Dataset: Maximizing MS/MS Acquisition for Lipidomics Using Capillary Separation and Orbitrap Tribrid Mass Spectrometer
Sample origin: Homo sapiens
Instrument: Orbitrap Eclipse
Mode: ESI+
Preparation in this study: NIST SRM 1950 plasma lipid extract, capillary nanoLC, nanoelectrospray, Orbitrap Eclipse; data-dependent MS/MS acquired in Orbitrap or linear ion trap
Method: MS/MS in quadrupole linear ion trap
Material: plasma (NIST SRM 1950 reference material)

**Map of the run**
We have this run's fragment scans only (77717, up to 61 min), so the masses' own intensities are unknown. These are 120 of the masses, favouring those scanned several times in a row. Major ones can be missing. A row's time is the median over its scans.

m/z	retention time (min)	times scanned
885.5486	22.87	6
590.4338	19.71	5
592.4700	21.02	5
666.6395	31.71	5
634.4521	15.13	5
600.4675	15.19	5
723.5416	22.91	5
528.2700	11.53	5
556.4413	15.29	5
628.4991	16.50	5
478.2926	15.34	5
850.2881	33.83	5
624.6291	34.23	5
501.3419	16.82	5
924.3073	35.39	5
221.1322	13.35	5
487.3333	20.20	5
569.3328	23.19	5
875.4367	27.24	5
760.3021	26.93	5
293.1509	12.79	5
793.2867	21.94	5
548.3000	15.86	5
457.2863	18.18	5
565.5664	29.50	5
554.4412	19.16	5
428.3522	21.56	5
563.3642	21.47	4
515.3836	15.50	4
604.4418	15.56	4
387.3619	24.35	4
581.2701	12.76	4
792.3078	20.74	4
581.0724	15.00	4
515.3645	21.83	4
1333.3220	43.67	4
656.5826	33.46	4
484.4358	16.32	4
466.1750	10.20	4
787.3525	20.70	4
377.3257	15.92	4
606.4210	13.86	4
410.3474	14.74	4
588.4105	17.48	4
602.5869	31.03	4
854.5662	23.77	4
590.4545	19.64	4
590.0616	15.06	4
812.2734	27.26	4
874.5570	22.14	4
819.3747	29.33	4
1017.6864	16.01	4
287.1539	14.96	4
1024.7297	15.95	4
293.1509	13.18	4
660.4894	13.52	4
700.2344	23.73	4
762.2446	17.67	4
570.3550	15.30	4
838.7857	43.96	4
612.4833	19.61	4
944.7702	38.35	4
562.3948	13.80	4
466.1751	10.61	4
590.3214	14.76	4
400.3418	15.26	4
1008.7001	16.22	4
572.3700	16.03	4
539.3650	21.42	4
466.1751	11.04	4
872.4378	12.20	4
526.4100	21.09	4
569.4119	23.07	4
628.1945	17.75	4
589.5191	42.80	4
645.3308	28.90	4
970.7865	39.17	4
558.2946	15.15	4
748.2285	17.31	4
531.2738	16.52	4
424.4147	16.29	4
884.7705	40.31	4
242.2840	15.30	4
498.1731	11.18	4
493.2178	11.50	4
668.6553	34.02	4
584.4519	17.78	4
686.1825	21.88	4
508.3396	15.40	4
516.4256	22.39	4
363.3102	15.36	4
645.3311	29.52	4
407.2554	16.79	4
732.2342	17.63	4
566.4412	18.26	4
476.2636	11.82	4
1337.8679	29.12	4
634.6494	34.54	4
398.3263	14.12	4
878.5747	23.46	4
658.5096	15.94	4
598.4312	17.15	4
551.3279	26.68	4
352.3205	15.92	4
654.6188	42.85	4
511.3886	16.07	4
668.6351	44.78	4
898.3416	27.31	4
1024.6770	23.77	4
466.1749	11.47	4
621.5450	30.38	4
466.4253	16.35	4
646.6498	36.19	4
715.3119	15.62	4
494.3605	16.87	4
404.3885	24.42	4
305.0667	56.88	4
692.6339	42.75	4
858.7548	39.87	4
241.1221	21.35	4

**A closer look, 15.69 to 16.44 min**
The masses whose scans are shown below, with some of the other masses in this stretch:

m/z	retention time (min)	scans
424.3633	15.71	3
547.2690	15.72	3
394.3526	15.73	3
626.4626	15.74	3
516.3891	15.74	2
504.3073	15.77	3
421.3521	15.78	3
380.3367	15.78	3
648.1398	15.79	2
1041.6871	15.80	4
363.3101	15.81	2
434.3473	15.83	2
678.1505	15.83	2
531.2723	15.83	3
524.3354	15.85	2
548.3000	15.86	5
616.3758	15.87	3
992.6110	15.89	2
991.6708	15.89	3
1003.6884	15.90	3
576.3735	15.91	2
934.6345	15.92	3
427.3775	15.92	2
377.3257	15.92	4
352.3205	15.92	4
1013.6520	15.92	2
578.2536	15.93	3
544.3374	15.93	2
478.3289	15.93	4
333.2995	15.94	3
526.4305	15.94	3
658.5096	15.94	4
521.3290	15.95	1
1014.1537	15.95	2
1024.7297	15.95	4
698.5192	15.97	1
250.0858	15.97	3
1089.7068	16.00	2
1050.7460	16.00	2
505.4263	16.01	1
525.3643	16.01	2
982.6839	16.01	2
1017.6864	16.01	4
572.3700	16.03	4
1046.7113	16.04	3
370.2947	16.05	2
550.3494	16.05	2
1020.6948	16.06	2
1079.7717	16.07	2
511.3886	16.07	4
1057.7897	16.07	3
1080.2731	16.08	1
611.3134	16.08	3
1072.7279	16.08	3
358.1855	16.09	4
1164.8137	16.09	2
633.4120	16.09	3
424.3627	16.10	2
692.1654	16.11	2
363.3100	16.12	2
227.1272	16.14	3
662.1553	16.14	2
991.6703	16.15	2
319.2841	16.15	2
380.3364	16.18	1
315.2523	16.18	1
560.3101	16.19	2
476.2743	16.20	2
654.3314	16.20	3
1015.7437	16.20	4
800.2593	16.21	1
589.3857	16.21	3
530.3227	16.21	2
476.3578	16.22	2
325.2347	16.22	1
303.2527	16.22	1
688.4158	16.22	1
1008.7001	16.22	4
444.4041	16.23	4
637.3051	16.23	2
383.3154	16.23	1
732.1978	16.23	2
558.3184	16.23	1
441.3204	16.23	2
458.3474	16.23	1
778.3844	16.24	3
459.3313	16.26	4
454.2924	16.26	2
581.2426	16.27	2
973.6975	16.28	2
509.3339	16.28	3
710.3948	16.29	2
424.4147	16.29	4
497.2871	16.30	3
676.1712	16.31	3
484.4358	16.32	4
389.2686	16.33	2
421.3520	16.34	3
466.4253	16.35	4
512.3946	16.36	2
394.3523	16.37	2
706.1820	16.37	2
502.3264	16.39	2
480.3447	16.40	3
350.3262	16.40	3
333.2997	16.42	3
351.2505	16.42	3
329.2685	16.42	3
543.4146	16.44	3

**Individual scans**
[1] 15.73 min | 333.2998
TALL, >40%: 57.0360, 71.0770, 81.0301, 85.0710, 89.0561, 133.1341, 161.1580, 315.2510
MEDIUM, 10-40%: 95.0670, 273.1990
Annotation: Formula: undetermined. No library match.

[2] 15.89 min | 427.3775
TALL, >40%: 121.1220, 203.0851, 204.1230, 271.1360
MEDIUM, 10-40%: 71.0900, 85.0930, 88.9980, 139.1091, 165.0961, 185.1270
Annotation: Ion formula probably C26H51O4+. A better scan would help confirm this. Much of the strong signal is not assigned to this ion.

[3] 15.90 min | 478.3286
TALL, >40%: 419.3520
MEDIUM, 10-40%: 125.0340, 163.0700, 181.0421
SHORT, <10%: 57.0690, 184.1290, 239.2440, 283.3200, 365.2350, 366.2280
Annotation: Ion formula probably C24H49NO6P+. A better scan would help confirm this.

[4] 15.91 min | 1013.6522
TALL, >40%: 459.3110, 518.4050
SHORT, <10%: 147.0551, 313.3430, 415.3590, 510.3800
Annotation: The ion is C48H100N2NaO14P2+. A better scan would help confirm this.
Assigned peaks:
518.4050 C28H56NO7+

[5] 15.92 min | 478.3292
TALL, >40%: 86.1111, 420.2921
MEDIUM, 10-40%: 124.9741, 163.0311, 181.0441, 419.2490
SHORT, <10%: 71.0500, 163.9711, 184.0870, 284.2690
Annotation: Ion formula probably C24H49NO6P+. A better scan would help confirm this. Much of the strong signal is not assigned to this ion.

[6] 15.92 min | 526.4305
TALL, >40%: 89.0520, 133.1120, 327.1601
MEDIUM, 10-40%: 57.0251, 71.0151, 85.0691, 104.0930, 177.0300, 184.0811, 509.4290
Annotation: The ion is C27H60NO8+. A better scan would help confirm this. Much of the strong signal is not assigned to this ion.

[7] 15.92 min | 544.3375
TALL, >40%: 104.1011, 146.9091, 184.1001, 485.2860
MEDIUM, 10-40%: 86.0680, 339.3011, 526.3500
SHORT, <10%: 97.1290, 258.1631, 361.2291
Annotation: Ion formula probably C28H51NO7P+. A better scan would help confirm this.

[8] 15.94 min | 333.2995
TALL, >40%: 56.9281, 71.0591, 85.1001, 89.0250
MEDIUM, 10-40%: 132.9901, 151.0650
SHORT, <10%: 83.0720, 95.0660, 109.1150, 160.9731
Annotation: The ion is C19H41O4+. A better scan would help confirm this. Much of the strong signal is not assigned to this ion.

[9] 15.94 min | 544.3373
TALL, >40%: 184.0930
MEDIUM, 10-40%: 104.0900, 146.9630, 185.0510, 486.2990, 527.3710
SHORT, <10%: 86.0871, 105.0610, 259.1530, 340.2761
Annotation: Ion formula probably C28H51NO7P+. A better scan would help confirm this.

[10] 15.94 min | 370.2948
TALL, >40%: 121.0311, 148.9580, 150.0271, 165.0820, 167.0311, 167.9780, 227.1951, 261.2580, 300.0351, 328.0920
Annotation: Ion formula probably C21H40NO4+. Much of the strong signal is not assigned to this ion.

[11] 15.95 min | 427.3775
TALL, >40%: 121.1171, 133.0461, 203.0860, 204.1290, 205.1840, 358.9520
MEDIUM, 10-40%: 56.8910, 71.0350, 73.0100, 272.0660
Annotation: Ion formula probably C26H51O4+. A better scan would help confirm this. Much of the strong signal is not assigned to this ion.

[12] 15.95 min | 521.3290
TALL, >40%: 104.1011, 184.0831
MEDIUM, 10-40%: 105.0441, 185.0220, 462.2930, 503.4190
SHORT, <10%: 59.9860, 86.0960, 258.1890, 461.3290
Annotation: Formula: undetermined. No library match.

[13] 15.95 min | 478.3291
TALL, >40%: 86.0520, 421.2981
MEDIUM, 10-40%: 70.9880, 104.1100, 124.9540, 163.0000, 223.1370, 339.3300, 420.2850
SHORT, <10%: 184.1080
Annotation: The ion is C24H49NO6P+. A better scan would help confirm this. Much of the strong signal is not assigned to this ion.

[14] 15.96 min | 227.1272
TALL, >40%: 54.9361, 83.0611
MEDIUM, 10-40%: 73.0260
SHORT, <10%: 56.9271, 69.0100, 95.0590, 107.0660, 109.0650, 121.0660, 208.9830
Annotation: The ion is C12H19O4+. A better scan would help confirm this. Much of the strong signal is not assigned to this ion.

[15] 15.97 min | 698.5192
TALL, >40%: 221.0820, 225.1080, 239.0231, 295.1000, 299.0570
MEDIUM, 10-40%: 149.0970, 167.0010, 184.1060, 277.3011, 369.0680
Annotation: Formula: undetermined. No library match.

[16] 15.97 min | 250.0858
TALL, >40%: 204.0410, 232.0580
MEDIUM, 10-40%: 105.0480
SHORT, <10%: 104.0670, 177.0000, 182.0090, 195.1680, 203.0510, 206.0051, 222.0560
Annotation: Ion formula probably C16H12NO2+. A better scan would help confirm this. Much of the strong signal is not assigned to this ion.

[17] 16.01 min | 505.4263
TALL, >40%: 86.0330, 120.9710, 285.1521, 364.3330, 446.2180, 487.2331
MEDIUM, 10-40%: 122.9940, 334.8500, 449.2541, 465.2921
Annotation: Formula: undetermined. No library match.

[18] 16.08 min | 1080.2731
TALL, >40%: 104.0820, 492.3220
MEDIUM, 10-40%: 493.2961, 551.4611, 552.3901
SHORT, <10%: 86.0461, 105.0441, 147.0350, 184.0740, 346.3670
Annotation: Formula: undetermined. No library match.

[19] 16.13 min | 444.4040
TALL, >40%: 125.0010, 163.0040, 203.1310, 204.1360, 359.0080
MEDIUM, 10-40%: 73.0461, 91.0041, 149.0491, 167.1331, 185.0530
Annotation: Ion formula probably C26H54NO4+. Much of the strong signal is not assigned to this ion.

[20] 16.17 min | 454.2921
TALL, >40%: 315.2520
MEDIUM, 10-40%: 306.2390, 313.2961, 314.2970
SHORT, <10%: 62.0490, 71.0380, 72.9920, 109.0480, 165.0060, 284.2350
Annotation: A weak lead: LPE 16:0, C21H44NO7P, [M+H]+. A better scan would help confirm this.
Assigned peaks:
315.2520 C18H35O4+ (loss of C3H10NO3P)
72.9920 C2HO3+

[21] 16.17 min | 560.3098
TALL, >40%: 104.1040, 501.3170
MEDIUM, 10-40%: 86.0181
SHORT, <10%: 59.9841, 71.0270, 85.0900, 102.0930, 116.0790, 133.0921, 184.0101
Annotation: Ion formula probably C26H52KNO7P+. A better scan would help confirm this. Much of the strong signal is not assigned to this ion.

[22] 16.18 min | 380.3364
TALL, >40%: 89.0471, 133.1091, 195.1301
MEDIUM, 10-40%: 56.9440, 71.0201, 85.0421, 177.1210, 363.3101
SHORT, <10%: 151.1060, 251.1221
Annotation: The ion is C20H46NO5+. A better scan would help confirm this.
Assigned peaks:
363.3101 C20H43O5+ (loss of NH3)

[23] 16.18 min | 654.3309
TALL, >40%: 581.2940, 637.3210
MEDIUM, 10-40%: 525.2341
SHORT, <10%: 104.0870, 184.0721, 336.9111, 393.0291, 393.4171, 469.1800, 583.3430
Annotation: Ion formula probably C33H54NO8P2+. A better scan would help confirm this.

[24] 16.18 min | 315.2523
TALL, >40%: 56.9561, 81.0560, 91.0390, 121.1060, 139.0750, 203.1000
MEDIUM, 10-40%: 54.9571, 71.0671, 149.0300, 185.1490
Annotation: Formula: undetermined. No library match.

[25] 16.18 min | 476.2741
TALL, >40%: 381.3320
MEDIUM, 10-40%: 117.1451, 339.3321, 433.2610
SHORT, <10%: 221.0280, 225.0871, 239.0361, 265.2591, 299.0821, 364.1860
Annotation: Appears at about the same time as scan 20, and the two masses fit one molecule, C21H44NO7P, as [M+H]+ there and [M+Na]+ here. The ion is then C21H44NNaO7P+.

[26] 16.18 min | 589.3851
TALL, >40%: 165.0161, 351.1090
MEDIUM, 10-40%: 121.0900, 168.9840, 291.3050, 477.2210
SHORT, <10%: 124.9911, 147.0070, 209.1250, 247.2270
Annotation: Ion formula probably C31H58O8P+. A better scan would help confirm this. Much of the strong signal is not assigned to this ion.

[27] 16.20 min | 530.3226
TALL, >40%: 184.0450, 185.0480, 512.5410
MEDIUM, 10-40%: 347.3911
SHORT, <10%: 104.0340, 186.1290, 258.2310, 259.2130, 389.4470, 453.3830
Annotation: Ion formula probably C27H49NO7P+. A better scan would help confirm this.

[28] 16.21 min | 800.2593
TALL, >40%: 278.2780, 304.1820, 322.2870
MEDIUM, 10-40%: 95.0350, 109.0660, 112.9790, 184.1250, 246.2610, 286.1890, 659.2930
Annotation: Formula: undetermined. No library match.

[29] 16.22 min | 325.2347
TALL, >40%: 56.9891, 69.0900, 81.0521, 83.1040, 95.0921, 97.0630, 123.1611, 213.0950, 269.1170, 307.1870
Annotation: Ion formula probably C17H34NaO4+. Another ion of the same compound would help confirm this.

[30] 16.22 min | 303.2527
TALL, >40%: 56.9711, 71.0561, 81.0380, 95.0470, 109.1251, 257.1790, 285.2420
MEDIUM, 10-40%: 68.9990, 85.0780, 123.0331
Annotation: Ion formula probably C17H35O4+. Much of the strong signal is not assigned to this ion.

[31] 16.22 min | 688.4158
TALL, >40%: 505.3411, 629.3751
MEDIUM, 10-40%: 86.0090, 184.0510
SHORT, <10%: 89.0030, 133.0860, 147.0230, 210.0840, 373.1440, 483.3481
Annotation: A weak lead: PC 25:1;O2, C33H64NO10P, [M+Na]+.
Assigned peaks:
629.3751 C31H59NaO9P+ (loss of C2H5NO)

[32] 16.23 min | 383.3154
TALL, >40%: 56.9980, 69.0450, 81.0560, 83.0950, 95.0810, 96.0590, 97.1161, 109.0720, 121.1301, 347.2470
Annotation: Formula: undetermined. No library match.

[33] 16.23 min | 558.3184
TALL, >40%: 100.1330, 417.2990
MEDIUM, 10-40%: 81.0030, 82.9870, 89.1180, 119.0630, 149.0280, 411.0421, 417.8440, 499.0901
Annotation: Losses from the precursor: C2H8NO4P to 417.2990. Formula: undetermined. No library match.

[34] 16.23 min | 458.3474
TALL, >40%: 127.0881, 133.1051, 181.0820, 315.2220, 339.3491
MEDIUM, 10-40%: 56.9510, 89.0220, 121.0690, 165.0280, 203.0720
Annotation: Formula: undetermined. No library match.

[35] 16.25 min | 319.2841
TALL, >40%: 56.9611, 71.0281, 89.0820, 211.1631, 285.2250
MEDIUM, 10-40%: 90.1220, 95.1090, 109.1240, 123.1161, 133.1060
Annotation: The ion is C18H39O4+. A better scan would help confirm this. Much of the strong signal is not assigned to this ion.

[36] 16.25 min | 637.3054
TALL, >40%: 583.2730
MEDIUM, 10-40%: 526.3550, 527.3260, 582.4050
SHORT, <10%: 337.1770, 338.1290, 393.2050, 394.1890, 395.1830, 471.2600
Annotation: Ion formula probably C33H51O8P2+. Another ion of the same compound would help confirm this.
Assigned peaks:
583.2730 C33H45O5P2+ (loss of 3 H2O)
527.3260 C32H48O4P+ (loss of CH3O4P)

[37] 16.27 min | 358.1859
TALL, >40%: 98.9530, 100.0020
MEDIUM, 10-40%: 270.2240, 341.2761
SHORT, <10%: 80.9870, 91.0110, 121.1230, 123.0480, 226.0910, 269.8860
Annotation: The ion is C17H28NO7+. A better scan would help confirm this. Much of the strong signal is not assigned to this ion.

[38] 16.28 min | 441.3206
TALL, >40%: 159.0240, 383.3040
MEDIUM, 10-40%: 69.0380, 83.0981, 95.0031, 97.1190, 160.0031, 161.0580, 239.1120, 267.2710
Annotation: The ion is C25H45O6+. A better scan would help confirm this. Much of the strong signal is not assigned to this ion.

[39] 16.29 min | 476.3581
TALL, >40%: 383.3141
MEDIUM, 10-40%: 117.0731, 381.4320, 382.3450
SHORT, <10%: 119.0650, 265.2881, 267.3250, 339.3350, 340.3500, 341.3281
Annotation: Likely siloxane background ion. A better scan would help confirm this.

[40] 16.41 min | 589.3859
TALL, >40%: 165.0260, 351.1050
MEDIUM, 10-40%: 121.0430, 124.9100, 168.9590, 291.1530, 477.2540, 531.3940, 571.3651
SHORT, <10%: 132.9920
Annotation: Ion formula probably C31H58O8P+. A better scan would help confirm this.

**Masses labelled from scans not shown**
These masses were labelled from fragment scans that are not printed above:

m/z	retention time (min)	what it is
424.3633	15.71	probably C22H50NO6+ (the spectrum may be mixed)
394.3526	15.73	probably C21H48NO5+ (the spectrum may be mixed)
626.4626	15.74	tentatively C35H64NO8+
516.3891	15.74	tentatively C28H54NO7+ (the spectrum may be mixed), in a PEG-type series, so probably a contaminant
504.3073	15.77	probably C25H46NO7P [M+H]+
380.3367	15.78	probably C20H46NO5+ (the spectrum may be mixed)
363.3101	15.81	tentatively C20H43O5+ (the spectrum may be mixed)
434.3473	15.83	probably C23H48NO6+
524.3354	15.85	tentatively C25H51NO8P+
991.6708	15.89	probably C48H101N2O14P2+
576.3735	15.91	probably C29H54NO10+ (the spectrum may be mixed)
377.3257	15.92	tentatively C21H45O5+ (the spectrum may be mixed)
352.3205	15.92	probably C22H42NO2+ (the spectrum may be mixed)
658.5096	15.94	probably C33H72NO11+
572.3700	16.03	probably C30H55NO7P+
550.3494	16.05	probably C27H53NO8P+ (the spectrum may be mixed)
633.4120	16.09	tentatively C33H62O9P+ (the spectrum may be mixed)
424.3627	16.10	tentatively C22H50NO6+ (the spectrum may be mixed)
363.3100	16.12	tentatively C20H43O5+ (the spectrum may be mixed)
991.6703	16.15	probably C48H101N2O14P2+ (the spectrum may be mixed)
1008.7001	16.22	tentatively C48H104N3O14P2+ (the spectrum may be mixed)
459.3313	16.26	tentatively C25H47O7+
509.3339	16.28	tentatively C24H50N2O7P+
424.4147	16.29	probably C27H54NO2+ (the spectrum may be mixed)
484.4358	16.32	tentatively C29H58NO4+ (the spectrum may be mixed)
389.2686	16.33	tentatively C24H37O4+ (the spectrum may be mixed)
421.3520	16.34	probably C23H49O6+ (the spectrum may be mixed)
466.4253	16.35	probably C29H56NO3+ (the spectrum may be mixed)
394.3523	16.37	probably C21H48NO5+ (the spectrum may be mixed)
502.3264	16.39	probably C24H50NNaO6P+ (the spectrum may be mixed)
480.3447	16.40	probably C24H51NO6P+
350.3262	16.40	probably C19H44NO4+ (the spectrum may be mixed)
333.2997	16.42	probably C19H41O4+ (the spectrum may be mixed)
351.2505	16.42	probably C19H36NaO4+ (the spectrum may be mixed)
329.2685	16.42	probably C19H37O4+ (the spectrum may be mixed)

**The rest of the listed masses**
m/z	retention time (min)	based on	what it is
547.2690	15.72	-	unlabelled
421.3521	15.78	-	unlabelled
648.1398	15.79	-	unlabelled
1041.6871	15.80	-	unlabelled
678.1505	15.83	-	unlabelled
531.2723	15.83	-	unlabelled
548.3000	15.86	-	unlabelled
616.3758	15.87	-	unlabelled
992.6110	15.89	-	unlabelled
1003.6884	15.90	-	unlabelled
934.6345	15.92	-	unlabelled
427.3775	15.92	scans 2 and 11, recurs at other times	tentatively C26H51O4+ (the spectrum may be mixed) (perhaps background, or a peak's tail)
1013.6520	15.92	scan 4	probably C48H100N2NaO14P2+
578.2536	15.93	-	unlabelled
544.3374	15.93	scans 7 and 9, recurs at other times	tentatively C28H51NO7P+ (perhaps background, or a peak's tail)
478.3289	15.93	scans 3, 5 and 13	tentatively C24H49NO6P+
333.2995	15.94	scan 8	probably C19H41O4+ (the spectrum may be mixed)
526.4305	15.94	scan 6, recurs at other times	probably C27H60NO8+ (the spectrum may be mixed) (perhaps background, or a peak's tail)
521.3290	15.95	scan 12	unlabelled
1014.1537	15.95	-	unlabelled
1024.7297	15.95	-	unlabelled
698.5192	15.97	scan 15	unlabelled
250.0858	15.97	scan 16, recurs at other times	tentatively C16H12NO2+ (the spectrum may be mixed) (perhaps background, or a peak's tail)
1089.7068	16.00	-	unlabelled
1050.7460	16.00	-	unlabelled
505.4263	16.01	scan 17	unlabelled
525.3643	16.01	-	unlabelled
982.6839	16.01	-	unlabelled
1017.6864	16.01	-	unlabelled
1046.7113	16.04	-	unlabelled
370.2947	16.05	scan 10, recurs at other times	tentatively C21H40NO4+ (the spectrum may be mixed) (perhaps background, or a peak's tail)
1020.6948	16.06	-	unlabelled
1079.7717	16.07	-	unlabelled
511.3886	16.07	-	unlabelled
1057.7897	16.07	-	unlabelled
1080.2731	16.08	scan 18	unlabelled
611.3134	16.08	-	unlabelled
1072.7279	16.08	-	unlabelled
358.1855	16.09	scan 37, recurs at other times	probably C17H28NO7+ (the spectrum may be mixed) (perhaps background, or a peak's tail)
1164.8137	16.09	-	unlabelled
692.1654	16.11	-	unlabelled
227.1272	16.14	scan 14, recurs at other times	probably C12H19O4+ (the spectrum may be mixed) (perhaps background, or a peak's tail)
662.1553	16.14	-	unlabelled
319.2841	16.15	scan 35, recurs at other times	probably C18H39O4+ (the spectrum may be mixed) (perhaps background, or a peak's tail)
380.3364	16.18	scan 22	probably C20H46NO5+
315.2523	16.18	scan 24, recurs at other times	unlabelled (perhaps background, or a peak's tail)
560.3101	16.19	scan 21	tentatively C26H52KNO7P+ (the spectrum may be mixed)
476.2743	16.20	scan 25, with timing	probably [M+Na]+ of the molecule that gives 454.2924 (tentatively LPE 16:0)
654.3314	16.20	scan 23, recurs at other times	tentatively C33H54NO8P2+ (perhaps background, or a peak's tail)
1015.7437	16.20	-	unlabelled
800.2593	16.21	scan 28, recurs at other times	unlabelled (perhaps background, or a peak's tail)
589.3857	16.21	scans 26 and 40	tentatively C31H58O8P+ (the spectrum may be mixed)
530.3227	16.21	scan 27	tentatively C27H49NO7P+
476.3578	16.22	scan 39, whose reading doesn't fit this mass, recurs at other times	unlabelled (perhaps background, or a peak's tail)
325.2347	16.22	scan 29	tentatively C17H34NaO4+
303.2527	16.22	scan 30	tentatively C17H35O4+ (the spectrum may be mixed)
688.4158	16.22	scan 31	tentatively PC 25:1;O2, C33H64NO10P [M+Na]+
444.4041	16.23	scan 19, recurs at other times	tentatively C26H54NO4+ (the spectrum may be mixed) (perhaps background, or a peak's tail)
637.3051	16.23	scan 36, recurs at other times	tentatively C33H51O8P2+ (perhaps background, or a peak's tail)
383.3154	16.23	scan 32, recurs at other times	unlabelled (perhaps background, or a peak's tail)
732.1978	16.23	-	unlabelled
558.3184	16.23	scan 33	unlabelled
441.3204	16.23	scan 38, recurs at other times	probably C25H45O6+ (the spectrum may be mixed) (perhaps background, or a peak's tail)
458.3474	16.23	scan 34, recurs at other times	unlabelled (perhaps background, or a peak's tail)
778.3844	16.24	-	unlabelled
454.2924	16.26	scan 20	tentatively LPE 16:0, C21H44NO7P [M+H]+
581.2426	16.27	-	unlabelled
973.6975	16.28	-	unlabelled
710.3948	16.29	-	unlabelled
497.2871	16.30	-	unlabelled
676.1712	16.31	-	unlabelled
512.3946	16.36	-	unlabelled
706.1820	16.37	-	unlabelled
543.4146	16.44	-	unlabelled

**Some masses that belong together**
- At 16.26 min, 2 masses probably come from one molecule, tentatively LPE 16:0 (C21H44NO7P): 454.2924 [M+H]+ and 476.2743 [M+Na]+.